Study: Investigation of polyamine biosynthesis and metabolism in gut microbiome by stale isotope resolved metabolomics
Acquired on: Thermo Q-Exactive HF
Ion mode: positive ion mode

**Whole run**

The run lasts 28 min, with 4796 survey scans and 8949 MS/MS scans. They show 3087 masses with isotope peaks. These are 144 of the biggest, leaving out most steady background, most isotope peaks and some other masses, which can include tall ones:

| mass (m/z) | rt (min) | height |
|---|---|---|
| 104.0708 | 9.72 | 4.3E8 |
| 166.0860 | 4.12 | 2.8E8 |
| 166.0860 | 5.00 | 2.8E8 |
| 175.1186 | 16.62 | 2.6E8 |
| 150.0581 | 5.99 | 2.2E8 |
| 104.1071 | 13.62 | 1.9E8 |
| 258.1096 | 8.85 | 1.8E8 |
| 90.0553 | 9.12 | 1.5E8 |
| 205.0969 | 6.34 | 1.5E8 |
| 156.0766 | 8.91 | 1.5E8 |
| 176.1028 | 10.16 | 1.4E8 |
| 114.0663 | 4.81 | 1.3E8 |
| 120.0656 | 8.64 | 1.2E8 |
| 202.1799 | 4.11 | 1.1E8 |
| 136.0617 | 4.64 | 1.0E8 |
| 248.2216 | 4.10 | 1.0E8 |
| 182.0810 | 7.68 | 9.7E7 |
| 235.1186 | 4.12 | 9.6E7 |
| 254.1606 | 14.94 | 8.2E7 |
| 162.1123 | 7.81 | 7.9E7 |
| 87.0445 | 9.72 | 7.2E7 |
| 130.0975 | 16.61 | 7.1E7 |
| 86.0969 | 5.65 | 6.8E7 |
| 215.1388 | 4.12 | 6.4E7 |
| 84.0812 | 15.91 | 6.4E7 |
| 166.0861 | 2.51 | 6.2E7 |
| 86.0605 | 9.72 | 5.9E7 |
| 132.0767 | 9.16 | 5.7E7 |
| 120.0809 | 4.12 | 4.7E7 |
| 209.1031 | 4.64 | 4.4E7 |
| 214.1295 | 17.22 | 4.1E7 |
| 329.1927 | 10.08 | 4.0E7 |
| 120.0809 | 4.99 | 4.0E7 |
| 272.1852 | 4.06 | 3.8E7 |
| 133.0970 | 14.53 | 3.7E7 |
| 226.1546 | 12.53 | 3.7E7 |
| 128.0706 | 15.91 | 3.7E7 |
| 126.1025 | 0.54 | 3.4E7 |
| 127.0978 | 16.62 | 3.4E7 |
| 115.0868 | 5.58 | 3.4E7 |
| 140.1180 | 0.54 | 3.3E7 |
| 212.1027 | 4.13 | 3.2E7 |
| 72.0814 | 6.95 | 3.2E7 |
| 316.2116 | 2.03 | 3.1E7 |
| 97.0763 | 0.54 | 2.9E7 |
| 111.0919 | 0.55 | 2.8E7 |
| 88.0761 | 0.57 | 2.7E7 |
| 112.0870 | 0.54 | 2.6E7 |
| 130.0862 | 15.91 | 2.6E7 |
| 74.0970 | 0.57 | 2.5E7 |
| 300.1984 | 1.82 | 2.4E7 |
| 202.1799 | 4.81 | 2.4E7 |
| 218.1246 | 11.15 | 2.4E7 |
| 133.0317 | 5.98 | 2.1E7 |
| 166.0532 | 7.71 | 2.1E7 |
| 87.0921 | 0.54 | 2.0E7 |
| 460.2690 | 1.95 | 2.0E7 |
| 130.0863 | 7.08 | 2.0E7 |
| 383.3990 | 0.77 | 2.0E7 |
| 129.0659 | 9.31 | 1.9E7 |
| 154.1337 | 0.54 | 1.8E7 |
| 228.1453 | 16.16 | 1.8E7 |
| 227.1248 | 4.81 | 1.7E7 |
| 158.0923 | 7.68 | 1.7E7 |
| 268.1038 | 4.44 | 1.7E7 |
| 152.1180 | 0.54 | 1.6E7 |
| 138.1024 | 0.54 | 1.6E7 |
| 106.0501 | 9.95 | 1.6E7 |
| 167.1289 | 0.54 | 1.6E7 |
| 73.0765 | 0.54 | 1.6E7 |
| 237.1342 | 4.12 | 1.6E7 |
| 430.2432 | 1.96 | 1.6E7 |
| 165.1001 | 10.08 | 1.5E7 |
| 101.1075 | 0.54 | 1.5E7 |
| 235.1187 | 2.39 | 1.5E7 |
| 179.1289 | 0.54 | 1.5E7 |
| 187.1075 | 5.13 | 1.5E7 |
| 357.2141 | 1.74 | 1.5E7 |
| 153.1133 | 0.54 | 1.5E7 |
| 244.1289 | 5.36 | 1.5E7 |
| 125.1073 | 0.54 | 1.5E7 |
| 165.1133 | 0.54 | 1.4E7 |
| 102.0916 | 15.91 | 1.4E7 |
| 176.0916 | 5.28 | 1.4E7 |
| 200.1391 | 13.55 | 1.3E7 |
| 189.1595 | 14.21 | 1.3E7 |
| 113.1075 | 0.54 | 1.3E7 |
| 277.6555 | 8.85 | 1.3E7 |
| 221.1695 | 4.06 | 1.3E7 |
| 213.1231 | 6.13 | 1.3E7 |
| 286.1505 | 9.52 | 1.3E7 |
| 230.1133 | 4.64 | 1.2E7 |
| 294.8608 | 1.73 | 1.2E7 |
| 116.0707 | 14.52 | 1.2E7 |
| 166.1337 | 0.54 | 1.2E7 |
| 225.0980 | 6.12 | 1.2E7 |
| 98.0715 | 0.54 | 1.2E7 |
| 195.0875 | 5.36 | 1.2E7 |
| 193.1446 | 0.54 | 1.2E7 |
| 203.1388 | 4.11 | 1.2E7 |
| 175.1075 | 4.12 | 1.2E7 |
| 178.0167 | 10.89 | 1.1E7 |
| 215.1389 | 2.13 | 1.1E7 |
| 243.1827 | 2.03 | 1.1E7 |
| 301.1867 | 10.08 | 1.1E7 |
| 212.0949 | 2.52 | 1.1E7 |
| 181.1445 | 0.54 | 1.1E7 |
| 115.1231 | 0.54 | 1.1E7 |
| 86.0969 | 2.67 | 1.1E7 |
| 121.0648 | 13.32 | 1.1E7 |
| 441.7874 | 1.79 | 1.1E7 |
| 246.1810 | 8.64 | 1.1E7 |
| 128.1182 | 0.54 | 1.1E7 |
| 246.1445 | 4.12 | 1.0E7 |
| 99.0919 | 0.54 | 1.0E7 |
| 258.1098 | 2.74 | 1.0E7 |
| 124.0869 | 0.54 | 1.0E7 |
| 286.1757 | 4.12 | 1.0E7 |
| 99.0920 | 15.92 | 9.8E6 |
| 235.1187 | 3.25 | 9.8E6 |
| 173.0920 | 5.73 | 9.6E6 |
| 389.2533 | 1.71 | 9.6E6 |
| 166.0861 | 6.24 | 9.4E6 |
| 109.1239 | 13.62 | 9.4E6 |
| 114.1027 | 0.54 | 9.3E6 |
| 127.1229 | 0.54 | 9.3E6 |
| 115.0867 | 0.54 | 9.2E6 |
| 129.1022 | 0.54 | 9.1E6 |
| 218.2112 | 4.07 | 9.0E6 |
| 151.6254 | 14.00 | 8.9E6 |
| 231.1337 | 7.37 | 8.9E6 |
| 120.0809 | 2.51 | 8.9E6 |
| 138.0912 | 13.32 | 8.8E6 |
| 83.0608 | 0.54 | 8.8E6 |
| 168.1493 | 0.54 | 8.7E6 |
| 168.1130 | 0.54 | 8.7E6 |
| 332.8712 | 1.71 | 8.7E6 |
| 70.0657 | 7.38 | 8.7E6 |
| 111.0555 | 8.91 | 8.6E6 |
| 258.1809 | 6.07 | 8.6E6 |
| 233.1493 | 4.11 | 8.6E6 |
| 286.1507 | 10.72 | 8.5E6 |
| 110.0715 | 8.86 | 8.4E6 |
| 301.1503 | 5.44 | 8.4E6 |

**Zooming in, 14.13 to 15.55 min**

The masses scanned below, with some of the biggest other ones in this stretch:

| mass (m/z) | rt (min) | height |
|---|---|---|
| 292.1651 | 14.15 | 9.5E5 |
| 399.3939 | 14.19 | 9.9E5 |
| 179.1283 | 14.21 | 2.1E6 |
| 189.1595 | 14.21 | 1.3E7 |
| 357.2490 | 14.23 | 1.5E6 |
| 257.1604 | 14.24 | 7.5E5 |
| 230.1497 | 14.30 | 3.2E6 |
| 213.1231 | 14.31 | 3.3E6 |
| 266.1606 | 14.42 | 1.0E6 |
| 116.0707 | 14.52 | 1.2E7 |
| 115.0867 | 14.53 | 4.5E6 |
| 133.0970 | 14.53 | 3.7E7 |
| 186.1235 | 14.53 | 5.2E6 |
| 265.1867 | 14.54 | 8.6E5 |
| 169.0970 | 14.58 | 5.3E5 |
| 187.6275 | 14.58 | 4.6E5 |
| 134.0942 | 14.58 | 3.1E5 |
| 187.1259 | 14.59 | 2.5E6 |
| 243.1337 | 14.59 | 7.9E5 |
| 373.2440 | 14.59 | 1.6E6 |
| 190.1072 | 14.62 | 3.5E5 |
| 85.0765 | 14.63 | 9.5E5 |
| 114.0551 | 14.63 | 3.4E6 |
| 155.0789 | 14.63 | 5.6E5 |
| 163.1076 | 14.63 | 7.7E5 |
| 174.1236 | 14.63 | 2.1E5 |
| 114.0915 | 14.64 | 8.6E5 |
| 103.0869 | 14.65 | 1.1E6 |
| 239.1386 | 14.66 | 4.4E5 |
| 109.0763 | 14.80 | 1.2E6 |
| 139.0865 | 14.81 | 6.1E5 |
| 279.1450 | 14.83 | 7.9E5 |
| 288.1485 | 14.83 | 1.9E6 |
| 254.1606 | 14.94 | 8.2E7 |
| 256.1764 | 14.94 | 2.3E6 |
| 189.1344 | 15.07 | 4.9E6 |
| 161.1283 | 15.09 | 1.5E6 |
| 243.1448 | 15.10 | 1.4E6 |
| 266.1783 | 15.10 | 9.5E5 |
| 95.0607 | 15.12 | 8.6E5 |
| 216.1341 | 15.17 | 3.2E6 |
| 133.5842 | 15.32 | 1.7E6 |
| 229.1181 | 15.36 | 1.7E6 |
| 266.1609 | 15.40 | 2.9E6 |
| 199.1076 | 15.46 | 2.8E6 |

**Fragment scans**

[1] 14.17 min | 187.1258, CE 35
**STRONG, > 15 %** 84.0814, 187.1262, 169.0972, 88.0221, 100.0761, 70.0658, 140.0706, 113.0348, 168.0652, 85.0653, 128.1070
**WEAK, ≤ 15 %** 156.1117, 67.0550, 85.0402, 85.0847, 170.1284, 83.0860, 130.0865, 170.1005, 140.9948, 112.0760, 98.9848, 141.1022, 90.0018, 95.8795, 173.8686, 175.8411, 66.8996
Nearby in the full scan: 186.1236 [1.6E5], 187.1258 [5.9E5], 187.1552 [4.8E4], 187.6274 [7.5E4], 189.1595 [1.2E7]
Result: Tentative composition C9H19N2S+. This scan alone may not settle the call.

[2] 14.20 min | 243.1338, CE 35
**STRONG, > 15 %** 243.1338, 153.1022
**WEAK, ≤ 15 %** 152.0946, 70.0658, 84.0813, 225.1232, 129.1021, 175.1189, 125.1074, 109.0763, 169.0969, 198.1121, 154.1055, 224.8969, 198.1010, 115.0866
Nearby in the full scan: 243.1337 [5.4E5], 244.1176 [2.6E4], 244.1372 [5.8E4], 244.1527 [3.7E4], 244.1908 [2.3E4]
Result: Ion formula C11H19N2O4+; adduct and structure open. (p = 0.97).
Assigned peaks: 70.0658: C4H8N+ | 84.0813: C5H10N+ | 153.1022: C8H13N2O+ | 225.1232: C11H17N2O3+ | 243.1338: precursor

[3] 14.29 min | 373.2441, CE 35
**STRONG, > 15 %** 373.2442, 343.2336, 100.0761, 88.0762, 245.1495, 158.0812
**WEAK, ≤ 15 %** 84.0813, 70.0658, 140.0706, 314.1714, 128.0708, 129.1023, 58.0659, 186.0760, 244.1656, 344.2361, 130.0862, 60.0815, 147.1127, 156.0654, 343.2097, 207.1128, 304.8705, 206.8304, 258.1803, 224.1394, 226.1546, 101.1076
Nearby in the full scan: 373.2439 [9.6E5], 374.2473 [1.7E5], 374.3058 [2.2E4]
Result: Ion formula C17H33N4O5+; adduct and structure open. (p = 0.93).
Assigned peaks: 58.0659: C3H8N+ | 60.0815: C3H10N+ | 70.0658: C4H8N+ | 84.0813: C5H10N+ | 88.0762: C4H10NO+ | 100.0761: C5H10NO+ | 128.0708: C6H10NO2+ | 129.1023: C6H13N2O+ | 130.0862: C6H12NO2+ | 140.0706: C7H10NO2+ | 147.1127: C6H15N2O2+ | 156.0654: C7H10NO3+ | 158.0812: C7H12NO3+ | 186.0760: C8H12NO4+ | 244.1656: C11H22N3O3+ | 245.1495: C11H21N2O4+ | 314.1714: C14H24N3O5+ | 343.2336: C16H31N4O4+ | 373.2442: precursor

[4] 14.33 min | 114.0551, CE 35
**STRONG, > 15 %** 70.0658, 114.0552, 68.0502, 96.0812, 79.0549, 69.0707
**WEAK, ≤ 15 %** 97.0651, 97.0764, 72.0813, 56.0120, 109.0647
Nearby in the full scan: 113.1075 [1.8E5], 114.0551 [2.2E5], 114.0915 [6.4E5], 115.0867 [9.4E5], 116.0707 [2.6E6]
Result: Likely formula C5H7NO2 ([M+H]+, ion C5H8NO2+). (p = 0.98). Likely class: Carboxylic acids and derivatives.
Structure candidates for C5H7NO2 [M+H]+, most likely first: 3,4-Dihydro-2H-pyrrole-5-carboxylic acid, O=C(O)C1=NCCC1 43% | none of these 57%
Assigned peaks: 68.0502: C4H6N+ | 70.0658: C4H8N+ | 114.0552: precursor

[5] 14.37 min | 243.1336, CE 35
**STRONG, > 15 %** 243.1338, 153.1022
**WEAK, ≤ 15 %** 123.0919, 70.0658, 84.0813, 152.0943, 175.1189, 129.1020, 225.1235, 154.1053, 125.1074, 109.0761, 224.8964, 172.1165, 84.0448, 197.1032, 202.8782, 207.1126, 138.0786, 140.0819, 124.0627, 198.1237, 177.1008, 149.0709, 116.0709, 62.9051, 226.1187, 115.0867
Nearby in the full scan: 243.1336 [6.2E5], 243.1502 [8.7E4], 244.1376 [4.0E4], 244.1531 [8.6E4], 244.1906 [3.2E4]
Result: Ion formula C11H19N2O4+; adduct and structure open. (p = 0.97).
Assigned peaks: 70.0658: C4H8N+ | 84.0813: C5H10N+ | 123.0919: C7H11N2+ | 125.1074: C7H13N2+ | 129.1020: C6H13N2O+ | 153.1022: C8H13N2O+ | 225.1235: C11H17N2O3+ | 243.1338: precursor

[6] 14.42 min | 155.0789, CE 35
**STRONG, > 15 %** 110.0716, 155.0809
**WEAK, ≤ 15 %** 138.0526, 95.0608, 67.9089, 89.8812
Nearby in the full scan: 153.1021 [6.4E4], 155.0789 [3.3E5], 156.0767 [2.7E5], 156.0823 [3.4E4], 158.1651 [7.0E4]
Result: Tentative composition C5H12N2NaO2+.

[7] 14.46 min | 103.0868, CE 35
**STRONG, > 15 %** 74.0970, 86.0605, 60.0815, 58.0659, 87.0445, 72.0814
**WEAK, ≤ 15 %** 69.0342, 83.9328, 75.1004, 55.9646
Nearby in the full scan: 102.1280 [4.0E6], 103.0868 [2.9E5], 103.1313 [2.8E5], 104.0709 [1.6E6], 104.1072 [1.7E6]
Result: Ion formula C4H11N2O+; adduct and structure open. (p = 0.95) The spectrum may be mixed.
Assigned peaks: 58.0659: C3H8N+ | 60.0815: C3H10N+ | 86.0605: C4H8NO+

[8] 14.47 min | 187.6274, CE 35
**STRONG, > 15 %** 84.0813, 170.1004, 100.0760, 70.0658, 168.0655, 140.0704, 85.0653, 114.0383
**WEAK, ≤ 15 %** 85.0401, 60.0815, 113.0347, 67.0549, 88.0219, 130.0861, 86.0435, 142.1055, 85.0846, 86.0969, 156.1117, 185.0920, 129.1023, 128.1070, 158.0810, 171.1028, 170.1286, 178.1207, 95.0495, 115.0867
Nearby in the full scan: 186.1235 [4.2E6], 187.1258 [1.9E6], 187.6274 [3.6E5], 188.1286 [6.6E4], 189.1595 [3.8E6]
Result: Unassigned. The spectrum may be mixed.

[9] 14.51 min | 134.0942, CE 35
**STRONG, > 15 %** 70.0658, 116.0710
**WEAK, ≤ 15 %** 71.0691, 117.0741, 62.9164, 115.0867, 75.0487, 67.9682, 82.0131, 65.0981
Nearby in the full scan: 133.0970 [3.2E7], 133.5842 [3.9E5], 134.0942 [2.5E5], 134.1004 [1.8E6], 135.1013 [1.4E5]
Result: Small ions: 70.0658 C4H8N+. The spectrum may be mixed.

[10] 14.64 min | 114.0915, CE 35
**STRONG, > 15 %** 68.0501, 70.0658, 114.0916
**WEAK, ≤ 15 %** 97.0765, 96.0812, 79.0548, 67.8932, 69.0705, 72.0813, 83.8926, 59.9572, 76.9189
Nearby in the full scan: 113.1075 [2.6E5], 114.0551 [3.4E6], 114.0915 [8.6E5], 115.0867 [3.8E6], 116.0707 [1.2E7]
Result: Ion formula C6H12NO+; adduct and structure open. (p = 1.00).
Assigned peaks: 68.0501: C4H6N+ | 70.0658: C4H8N+ | 79.0548: C6H7+ | 96.0812: C6H10N+ | 114.0916: precursor

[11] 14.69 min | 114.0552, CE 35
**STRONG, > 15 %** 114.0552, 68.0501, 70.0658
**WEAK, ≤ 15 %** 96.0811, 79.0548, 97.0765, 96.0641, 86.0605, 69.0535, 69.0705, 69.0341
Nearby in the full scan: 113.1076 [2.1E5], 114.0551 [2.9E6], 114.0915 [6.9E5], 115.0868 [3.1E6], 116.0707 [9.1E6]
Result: Likely formula C5H7NO2 ([M+H]+, ion C5H8NO2+). (p = 0.98). Likely class: Carboxylic acids and derivatives.
Structure candidates for C5H7NO2 [M+H]+, most likely first: 3,4-Dihydro-2H-pyrrole-5-carboxylic acid, O=C(O)C1=NCCC1 43% | none of these 57%
Assigned peaks: 68.0501: C4H6N+ | 70.0658: C4H8N+ | 114.0552: precursor

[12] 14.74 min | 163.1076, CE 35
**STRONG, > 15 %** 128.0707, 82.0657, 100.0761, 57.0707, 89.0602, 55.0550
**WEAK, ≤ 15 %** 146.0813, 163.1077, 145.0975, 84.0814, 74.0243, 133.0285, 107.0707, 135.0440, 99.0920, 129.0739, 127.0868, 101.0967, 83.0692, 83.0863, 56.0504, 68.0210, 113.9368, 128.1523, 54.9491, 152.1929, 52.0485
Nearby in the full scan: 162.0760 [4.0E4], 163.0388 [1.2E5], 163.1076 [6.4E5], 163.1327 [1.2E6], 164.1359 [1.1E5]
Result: Likely formula C6H14N2O3 ([M+H]+, ion C6H15N2O3+). (p = 0.99). Likely class: Carboxylic acids and derivatives.
Structure candidates for C6H14N2O3 [M+H]+, most likely first: 5-hydroxylysine, NCC(O)CCC(N)C(=O)O 44% | 2,6-diamino-6-hydroxyhexanoic acid, NC(O)CCCC(N)C(=O)O 13% | 4-hydroxylysine, NCCC(O)CC(N)C(=O)O 5% | none of these 38%
Assigned peaks: 55.0550: C4H7+ | 57.0707: C4H9+ | 74.0243: C2H4NO2+ | 82.0657: C5H8N+ | 84.0814: C5H10N+ | 89.0602: C4H9O2+ | 99.0920: C5H11N2+ | 100.0761: C5H10NO+ | 107.0707: C4H11O3+ | 128.0707: C6H10NO2+ | 145.0975: C6H13N2O2+ | 146.0813: C6H12NO3+ | 163.1077: precursor

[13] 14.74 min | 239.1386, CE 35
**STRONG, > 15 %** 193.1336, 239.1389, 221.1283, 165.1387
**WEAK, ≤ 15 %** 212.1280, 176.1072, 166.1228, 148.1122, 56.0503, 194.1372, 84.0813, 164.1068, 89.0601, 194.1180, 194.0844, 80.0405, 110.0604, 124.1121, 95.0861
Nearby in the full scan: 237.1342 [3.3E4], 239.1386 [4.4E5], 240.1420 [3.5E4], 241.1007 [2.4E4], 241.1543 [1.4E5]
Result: Ion formula C12H19N2O3+; adduct and structure open. (p = 0.98). Likely class: Carboxylic acids and derivatives.
Structure candidates for C12H18N2O3 [M+H]+, most likely first: O=C(O)C1C2CNCC(C2)C2CCCC(=O)N21 4% | 2-amino-6-(2-formyl-5-methylpyrrol-1-yl)hexanoic acid, Cc1ccc(C=O)n1CCCCC(N)C(=O)O (in silico) 4% | O=C(O)C1CC2(CN1)CC1(CCCC1)NC2=O 3% | none of these 89%
Assigned peaks: 56.0503: C3H6N+ | 84.0813: C5H10N+ | 148.1122: C10H14N+ | 164.1068: C10H14NO+ | 165.1387: C10H17N2+ | 166.1228: C10H16NO+ | 176.1072: C11H14NO+ | 193.1336: C11H17N2O+ | 212.1280: C11H18NO3+ | 221.1283: C12H17N2O2+ | 239.1389: precursor

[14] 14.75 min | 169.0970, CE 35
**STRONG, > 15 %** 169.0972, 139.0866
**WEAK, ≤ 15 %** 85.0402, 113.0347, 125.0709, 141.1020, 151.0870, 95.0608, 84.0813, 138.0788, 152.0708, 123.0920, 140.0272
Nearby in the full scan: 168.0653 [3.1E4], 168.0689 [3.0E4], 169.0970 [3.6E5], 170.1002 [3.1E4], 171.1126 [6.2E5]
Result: Ion formula C8H13N2O2+; adduct and structure open. (p = 1.00).
Assigned peaks: 84.0813: C5H10N+ | 85.0402: C3H5N2O+ | 95.0608: C5H7N2+ | 113.0347: C4H5N2O2+ | 123.0920: C7H11N2+ | 125.0709: C6H9N2O+ | 138.0788: C7H10N2O+• | 139.0866: C7H11N2O+ | 141.1020: C7H13N2O+ | 151.0870: C8H11N2O+ | 152.0708: C8H10NO2+ | 169.0972: precursor

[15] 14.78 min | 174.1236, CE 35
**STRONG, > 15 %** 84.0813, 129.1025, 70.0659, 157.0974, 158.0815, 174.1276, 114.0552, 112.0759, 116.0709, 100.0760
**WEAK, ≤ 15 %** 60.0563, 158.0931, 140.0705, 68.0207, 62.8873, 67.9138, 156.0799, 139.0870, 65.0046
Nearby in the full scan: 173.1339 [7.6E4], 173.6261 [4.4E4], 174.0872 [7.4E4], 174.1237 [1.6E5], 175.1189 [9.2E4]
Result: Ion formula C7H16N3O2+; adduct and structure open. (p = 1.00). Likely class: Carboxylic acids and derivatives.
Assigned peaks: 70.0659: C4H8N+ | 84.0813: C5H10N+ | 100.0760: C5H10NO+ | 112.0759: C6H10NO+ | 114.0552: C5H8NO2+ | 116.0709: C5H10NO2+ | 129.1025: C6H13N2O+ | 139.0870: C7H11N2O+ | 157.0974: C7H13N2O2+ | 158.0931: C6H12N3O2+

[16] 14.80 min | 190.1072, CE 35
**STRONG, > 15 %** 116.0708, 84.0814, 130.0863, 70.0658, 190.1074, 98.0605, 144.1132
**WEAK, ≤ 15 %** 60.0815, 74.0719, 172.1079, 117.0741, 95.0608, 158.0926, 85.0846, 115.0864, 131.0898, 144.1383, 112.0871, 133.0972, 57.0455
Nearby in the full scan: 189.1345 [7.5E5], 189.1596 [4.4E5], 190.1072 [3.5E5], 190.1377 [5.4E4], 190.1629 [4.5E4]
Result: Ion formula C8H16NO4+; adduct and structure open. (p = 0.99). Likely class: Carboxylic acids and derivatives.
Assigned peaks: 60.0815: C3H10N+ | 70.0658: C4H8N+ | 84.0814: C5H10N+ | 98.0605: C5H8NO+ | 116.0708: C5H10NO2+ | 130.0863: C6H12NO2+ | 190.1074: precursor

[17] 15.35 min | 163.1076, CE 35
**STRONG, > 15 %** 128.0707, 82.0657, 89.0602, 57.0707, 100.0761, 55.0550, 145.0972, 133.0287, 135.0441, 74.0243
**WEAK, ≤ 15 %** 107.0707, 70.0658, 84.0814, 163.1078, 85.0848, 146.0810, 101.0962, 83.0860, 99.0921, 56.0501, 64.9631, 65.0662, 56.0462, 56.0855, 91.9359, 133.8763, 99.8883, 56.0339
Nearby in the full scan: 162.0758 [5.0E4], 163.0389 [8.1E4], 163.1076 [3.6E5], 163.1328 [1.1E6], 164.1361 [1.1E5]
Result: Likely formula C6H14N2O3 ([M+H]+, ion C6H15N2O3+). (p = 0.99). Likely class: Carboxylic acids and derivatives.
Structure candidates for C6H14N2O3 [M+H]+, most likely first: 5-hydroxylysine, NCC(O)CCC(N)C(=O)O 44% | 2,6-diamino-6-hydroxyhexanoic acid, NC(O)CCCC(N)C(=O)O 13% | 4-hydroxylysine, NCCC(O)CC(N)C(=O)O 5% | none of these 38%
Assigned peaks: 55.0550: C4H7+ | 56.0501: C3H6N+ | 57.0707: C4H9+ | 70.0658: C4H8N+ | 74.0243: C2H4NO2+ | 82.0657: C5H8N+ | 84.0814: C5H10N+ | 89.0602: C4H9O2+ | 99.0921: C5H11N2+ | 100.0761: C5H10NO+ | 107.0707: C4H11O3+ | 128.0707: C6H10NO2+ | 145.0972: C6H13N2O2+ | 146.0810: C6H12NO3+ | 163.1078: precursor

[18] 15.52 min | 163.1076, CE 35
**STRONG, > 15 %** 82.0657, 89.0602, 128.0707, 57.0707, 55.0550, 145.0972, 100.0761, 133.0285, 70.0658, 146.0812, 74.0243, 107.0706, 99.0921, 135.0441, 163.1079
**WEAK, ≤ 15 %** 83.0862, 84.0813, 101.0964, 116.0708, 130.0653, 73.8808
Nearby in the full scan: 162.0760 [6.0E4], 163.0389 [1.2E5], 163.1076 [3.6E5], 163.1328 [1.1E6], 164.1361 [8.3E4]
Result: Likely formula C6H14N2O3 ([M+H]+, ion C6H15N2O3+). (p = 0.99). Likely class: Carboxylic acids and derivatives.
Structure candidates for C6H14N2O3 [M+H]+, most likely first: 5-hydroxylysine, NCC(O)CCC(N)C(=O)O 44% | 2,6-diamino-6-hydroxyhexanoic acid, NC(O)CCCC(N)C(=O)O 13% | 4-hydroxylysine, NCCC(O)CC(N)C(=O)O 5% | none of these 38%
Assigned peaks: 55.0550: C4H7+ | 57.0707: C4H9+ | 70.0658: C4H8N+ | 74.0243: C2H4NO2+ | 82.0657: C5H8N+ | 84.0813: C5H10N+ | 89.0602: C4H9O2+ | 99.0921: C5H11N2+ | 100.0761: C5H10NO+ | 107.0706: C4H11O3+ | 116.0708: C5H10NO2+ | 128.0707: C6H10NO2+ | 145.0972: C6H13N2O2+ | 146.0812: C6H12NO3+ | 163.1079: precursor

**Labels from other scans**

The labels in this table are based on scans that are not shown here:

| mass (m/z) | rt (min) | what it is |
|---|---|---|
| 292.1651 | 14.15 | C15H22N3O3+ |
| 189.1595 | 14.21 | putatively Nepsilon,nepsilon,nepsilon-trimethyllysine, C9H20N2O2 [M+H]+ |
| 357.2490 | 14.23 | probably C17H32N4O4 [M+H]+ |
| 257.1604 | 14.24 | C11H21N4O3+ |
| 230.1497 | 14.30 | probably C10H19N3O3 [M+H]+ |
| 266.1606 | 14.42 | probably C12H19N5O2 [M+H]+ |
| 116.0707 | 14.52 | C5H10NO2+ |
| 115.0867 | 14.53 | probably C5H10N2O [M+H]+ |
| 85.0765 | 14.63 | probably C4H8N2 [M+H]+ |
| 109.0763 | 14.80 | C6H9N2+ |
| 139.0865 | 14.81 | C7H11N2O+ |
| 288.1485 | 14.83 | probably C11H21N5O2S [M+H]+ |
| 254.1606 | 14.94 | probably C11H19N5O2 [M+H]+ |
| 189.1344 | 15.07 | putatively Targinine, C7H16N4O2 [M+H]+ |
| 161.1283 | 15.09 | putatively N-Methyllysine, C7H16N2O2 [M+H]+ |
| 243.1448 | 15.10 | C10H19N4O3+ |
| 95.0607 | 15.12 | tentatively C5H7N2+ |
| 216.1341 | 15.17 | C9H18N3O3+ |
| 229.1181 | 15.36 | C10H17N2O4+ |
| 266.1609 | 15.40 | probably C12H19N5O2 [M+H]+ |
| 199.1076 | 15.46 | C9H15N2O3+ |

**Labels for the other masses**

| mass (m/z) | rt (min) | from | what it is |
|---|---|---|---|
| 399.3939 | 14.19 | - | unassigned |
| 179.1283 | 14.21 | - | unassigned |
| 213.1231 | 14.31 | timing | probably [M+H-NH3]+ of the molecule that gives 230.1497 (C10H19N3O3) |
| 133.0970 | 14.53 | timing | probably [M+H]+ of the molecule that gives 155.0789 (tentatively C5H12N2O2) |
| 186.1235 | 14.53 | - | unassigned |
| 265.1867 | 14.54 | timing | probably [2M+H]+ of the molecule that gives 155.0789 (tentatively C5H12N2O2) |
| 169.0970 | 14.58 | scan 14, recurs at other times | C8H13N2O2+ (perhaps background, or a peak's tail) |
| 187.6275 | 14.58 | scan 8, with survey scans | probably an isotope peak of 187.1259 |
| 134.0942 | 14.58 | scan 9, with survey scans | probably an isotope peak of 133.0970 |
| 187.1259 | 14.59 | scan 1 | tentatively C9H19N2S+ |
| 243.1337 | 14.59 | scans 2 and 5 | C11H19N2O4+ |
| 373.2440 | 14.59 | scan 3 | C17H33N4O5+ |
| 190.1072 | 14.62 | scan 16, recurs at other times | C8H16NO4+ (perhaps background, or a peak's tail) |
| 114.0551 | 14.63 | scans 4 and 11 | probably C5H7NO2 [M+H]+ |
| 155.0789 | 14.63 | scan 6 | tentatively C5H12N2NaO2+, which with 133.0970 and 265.1867 fits [M+Na]+ of C5H12N2O2 |
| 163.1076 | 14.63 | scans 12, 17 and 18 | probably C6H14N2O3 [M+H]+ |
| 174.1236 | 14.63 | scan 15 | C7H16N3O2+ |
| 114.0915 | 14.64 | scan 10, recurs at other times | C6H12NO+ (perhaps background, or a peak's tail) |
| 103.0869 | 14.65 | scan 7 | C4H11N2O+ (the spectrum may be mixed) |
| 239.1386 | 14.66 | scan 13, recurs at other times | C12H19N2O3+ (perhaps background, or a peak's tail) |
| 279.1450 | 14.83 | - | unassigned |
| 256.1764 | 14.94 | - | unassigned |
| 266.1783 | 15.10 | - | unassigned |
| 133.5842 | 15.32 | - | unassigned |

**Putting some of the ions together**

- At 14.30 min, 2 masses probably come from one molecule, C10H19N3O3: 230.1497 [M+H]+ and 213.1231 [M+H-NH3]+.
- At 14.63 min, 3 masses probably come from one molecule, C5H12N2O2: 155.0789 [M+Na]+, 133.0970 [M+H]+ and 265.1867 [2M+H]+.